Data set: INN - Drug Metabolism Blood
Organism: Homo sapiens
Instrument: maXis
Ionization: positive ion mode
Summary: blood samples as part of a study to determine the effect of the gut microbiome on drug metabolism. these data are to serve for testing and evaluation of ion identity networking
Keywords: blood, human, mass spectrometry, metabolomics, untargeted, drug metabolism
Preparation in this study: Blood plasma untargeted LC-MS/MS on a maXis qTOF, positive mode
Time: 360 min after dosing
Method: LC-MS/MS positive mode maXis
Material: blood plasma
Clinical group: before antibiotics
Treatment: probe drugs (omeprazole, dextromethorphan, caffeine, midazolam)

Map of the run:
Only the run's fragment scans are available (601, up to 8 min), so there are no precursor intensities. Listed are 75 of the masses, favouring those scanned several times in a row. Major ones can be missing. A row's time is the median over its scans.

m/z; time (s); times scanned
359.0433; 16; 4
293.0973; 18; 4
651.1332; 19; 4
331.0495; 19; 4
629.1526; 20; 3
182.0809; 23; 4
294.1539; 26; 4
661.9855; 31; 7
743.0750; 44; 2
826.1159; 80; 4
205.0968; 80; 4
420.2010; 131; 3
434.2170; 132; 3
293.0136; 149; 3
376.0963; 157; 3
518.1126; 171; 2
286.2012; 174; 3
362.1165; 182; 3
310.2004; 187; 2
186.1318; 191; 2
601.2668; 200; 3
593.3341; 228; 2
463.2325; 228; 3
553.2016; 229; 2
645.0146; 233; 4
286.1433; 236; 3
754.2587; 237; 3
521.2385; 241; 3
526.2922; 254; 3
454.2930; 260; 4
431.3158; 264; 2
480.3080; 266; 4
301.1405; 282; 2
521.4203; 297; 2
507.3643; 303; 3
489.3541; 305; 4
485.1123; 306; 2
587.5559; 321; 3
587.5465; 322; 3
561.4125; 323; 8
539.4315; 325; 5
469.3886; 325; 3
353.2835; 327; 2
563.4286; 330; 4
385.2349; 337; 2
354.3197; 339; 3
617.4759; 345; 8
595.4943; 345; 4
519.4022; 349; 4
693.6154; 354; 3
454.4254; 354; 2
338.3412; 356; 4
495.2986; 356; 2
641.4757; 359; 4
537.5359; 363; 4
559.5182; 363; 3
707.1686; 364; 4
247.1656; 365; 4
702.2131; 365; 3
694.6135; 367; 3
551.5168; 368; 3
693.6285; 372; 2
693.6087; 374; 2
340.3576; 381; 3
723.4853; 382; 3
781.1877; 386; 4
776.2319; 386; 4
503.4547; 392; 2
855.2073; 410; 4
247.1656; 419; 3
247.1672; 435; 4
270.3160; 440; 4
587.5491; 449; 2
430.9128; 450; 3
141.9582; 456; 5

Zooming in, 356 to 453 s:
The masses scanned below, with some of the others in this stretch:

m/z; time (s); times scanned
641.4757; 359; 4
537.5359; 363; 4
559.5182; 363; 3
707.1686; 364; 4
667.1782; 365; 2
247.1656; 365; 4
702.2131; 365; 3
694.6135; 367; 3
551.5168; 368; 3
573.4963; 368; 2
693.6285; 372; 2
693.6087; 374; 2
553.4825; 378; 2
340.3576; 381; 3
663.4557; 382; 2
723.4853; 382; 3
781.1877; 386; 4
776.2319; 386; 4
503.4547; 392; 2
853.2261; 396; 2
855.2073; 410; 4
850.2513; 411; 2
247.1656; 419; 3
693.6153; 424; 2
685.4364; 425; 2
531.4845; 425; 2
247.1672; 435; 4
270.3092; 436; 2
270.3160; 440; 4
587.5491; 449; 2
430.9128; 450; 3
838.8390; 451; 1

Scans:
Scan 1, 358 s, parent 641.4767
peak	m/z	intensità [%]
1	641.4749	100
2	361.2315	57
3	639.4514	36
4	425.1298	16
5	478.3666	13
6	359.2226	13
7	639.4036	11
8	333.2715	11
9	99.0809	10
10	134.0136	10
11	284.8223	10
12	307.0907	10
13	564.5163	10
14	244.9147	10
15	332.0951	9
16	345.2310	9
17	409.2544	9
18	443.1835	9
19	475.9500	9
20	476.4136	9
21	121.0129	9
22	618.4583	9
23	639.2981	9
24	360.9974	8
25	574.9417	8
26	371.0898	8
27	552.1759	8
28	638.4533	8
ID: Tentative composition C40H65O6+. This scan alone may not settle the call.

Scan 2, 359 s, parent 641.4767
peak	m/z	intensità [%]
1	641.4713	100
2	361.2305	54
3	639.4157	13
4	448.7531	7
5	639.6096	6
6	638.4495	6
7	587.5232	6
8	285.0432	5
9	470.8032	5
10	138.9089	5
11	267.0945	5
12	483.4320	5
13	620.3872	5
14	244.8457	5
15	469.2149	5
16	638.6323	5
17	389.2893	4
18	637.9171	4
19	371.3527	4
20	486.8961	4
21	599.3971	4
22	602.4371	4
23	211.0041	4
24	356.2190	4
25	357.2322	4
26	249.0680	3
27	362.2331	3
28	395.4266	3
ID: Tentative composition C40H65O6+. This scan alone may not settle the call.

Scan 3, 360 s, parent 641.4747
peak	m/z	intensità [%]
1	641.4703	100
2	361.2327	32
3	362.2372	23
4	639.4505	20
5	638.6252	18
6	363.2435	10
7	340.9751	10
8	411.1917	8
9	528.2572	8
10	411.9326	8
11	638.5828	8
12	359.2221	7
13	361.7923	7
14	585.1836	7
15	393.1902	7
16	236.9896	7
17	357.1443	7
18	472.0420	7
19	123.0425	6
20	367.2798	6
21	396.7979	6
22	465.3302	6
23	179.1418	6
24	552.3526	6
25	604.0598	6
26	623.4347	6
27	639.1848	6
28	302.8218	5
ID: Tentative composition C40H65O6+. This scan alone may not settle the call.

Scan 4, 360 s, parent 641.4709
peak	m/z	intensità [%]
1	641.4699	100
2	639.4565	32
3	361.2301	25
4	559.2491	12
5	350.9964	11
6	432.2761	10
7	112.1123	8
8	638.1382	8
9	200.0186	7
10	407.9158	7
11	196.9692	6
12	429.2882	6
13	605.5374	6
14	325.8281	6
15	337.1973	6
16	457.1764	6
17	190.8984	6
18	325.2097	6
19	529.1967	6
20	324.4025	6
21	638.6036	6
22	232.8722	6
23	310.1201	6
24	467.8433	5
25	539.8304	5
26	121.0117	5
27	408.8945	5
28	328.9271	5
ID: Tentative composition C40H65O6+. This scan alone may not settle the call.

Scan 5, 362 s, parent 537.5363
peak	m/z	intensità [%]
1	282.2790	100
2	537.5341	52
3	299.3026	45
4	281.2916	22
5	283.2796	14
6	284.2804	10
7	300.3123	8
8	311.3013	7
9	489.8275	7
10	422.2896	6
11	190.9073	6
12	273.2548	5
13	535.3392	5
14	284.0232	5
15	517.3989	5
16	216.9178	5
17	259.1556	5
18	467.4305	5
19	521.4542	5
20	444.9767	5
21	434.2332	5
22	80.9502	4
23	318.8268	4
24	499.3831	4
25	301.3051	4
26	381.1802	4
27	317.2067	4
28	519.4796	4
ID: [M+H]+ of C34H68N2O2; a weak lead is N-[2-(hexadecanoylamino)ethyl]hexadecanamide, CCCCCCCCCCCCCCCC(=O)NCCNC(=O)CCCCCCCCCCCCCCC or something close to it. Likely class: Fatty Acyls.

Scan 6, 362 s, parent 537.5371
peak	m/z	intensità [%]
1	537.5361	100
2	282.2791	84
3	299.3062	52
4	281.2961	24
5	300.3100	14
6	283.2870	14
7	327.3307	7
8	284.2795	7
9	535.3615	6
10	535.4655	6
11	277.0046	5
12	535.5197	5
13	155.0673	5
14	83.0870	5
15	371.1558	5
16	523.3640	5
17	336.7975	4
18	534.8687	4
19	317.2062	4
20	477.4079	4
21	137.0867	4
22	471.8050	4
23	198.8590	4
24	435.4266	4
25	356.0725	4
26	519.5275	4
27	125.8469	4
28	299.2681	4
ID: Tentative composition C34H69N2O2+. Likely class: Fatty Acyls.
Candidates for C34H68N2O2 [M+H]+, with the chance of each: N-[2-(hexadecanoylamino)ethyl]hexadecanamide, CCCCCCCCCCCCCCCC(=O)NCCNC(=O)CCCCCCCCCCCCCCC 22%; 2-hexyl-N-[2-(2-hexyldecanoylamino)ethyl]decanamide, CCCCCCCCC(CCCCCC)C(=O)NCCNC(=O)C(CCCCCC)CCCCCCCC 6%; other 72%

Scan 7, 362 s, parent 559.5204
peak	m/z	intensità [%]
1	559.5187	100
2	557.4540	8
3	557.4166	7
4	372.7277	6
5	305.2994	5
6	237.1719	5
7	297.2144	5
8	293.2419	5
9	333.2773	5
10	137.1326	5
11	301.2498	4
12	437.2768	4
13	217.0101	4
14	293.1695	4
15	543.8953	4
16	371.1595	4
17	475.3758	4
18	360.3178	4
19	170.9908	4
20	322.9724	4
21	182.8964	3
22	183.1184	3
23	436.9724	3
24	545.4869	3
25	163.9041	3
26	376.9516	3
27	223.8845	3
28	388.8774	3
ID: Elutes with scan 5, and the two masses fit one molecule, C34H68N2O2, as [M+H]+ there and [M+Na]+ here. That would make the ion C34H68N2NaO2+.

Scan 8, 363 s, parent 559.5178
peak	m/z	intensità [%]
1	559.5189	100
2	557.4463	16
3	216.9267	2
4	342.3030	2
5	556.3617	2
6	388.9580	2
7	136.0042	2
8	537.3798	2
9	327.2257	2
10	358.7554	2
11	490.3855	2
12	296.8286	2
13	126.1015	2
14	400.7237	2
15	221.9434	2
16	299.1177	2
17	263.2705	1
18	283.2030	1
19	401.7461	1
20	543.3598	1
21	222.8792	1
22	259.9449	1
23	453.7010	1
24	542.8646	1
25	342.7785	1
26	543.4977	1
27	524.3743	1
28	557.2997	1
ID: Appears at about the same time as scan 5, and the two masses fit one molecule, C34H68N2O2, as [M+H]+ there and [M+Na]+ here. So this ion is probably C34H68N2NaO2+.

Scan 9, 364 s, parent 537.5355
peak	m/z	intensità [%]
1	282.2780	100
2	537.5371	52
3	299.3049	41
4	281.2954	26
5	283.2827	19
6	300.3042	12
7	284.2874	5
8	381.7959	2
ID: [M+H]+ of C34H68N2O2; a weak lead is N-[2-(hexadecanoylamino)ethyl]hexadecanamide, CCCCCCCCCCCCCCCC(=O)NCCNC(=O)CCCCCCCCCCCCCCC or something close to it. Likely class: Fatty Acyls.

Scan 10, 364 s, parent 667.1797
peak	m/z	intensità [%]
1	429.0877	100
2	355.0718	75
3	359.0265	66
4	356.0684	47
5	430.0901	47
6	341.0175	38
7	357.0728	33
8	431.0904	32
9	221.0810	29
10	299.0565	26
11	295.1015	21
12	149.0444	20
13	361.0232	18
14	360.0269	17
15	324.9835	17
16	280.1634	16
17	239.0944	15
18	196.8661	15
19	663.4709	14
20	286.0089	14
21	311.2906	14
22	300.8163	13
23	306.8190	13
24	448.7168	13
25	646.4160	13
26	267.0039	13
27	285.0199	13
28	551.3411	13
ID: Reads as siloxane background ion.

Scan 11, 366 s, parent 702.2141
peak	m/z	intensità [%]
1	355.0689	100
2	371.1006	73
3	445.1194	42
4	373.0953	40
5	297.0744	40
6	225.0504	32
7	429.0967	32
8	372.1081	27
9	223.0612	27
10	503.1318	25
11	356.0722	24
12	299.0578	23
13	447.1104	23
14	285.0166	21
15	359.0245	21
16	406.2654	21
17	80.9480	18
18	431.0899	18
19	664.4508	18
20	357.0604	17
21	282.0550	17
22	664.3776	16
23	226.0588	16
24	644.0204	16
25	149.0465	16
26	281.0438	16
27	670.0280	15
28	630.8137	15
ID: Reads as siloxane background ion. This scan alone may not settle the call.

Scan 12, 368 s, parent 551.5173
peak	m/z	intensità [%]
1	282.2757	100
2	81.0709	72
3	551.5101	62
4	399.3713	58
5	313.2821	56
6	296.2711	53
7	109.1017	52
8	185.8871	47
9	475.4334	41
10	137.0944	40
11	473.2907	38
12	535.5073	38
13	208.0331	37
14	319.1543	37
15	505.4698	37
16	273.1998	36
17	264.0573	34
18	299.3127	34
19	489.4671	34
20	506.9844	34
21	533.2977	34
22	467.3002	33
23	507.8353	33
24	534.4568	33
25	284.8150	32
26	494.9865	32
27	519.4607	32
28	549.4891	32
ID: By mass alone: 109.1017 C8H13+, 81.0709 C6H9+. Ranked ion formulas (unconfirmed): C34H67N2O3+, score 0.11.

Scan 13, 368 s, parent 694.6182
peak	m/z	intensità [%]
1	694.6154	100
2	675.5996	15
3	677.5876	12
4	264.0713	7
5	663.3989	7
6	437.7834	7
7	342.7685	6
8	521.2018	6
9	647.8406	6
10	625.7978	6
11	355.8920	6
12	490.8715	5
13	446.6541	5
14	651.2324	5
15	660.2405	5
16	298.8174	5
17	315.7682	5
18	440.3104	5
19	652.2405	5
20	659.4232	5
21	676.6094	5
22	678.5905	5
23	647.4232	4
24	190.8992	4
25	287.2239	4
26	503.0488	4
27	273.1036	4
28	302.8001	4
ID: Neutral losses: NH3 to 677.5876, H2O to 676.6094.

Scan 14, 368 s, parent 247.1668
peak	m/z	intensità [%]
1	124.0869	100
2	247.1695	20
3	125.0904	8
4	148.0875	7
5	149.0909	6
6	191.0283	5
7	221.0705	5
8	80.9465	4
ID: Tentative composition C12H19N6+.

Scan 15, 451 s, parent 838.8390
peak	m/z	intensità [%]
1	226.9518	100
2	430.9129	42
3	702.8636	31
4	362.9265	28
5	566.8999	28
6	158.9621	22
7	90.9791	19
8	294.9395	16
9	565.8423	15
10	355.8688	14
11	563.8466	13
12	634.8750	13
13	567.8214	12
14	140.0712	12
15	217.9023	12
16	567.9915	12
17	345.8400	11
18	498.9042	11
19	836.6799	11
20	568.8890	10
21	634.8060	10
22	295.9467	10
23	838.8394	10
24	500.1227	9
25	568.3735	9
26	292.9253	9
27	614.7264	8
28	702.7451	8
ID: Reads as salt cluster ion. This scan alone may not settle the call.

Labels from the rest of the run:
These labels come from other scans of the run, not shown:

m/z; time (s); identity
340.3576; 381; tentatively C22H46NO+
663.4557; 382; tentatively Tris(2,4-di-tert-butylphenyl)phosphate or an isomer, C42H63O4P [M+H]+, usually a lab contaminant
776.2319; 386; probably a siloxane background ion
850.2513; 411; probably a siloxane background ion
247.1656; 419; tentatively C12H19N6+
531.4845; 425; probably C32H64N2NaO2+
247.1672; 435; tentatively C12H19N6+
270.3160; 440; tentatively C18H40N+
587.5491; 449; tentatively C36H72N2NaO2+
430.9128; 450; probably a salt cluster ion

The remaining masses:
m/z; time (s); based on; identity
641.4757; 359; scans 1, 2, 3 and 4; tentatively C40H65O6+
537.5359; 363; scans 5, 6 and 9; tentatively N-[2-(hexadecanoylamino)ethyl]hexadecanamide or an isomer, C34H68N2O2 [M+H]+, usually a lab contaminant
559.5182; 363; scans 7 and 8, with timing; probably [M+Na]+ of the molecule that gives 537.5359 (tentatively N-[2-(hexadecanoylamino)ethyl]hexadecanamide or an isomer), usually a lab contaminant
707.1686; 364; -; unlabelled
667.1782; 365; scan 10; probably a siloxane background ion
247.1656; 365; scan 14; tentatively C12H19N6+
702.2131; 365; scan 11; probably a siloxane background ion
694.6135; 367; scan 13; unlabelled
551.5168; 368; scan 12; unlabelled
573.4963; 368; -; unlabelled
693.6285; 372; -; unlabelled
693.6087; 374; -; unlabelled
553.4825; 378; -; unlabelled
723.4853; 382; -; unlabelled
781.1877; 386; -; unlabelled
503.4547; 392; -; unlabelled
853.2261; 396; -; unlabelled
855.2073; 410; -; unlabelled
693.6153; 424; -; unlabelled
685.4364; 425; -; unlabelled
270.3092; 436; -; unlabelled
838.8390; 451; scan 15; probably a salt cluster ion

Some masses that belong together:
- At 363 s, 2 masses probably come from one molecule, tentatively N-[2-(hexadecanoylamino)ethyl]hexadecanamide or an isomer (C34H68N2O2), usually a lab contaminant: 537.5359 [M+H]+ and 559.5182 [M+Na]+.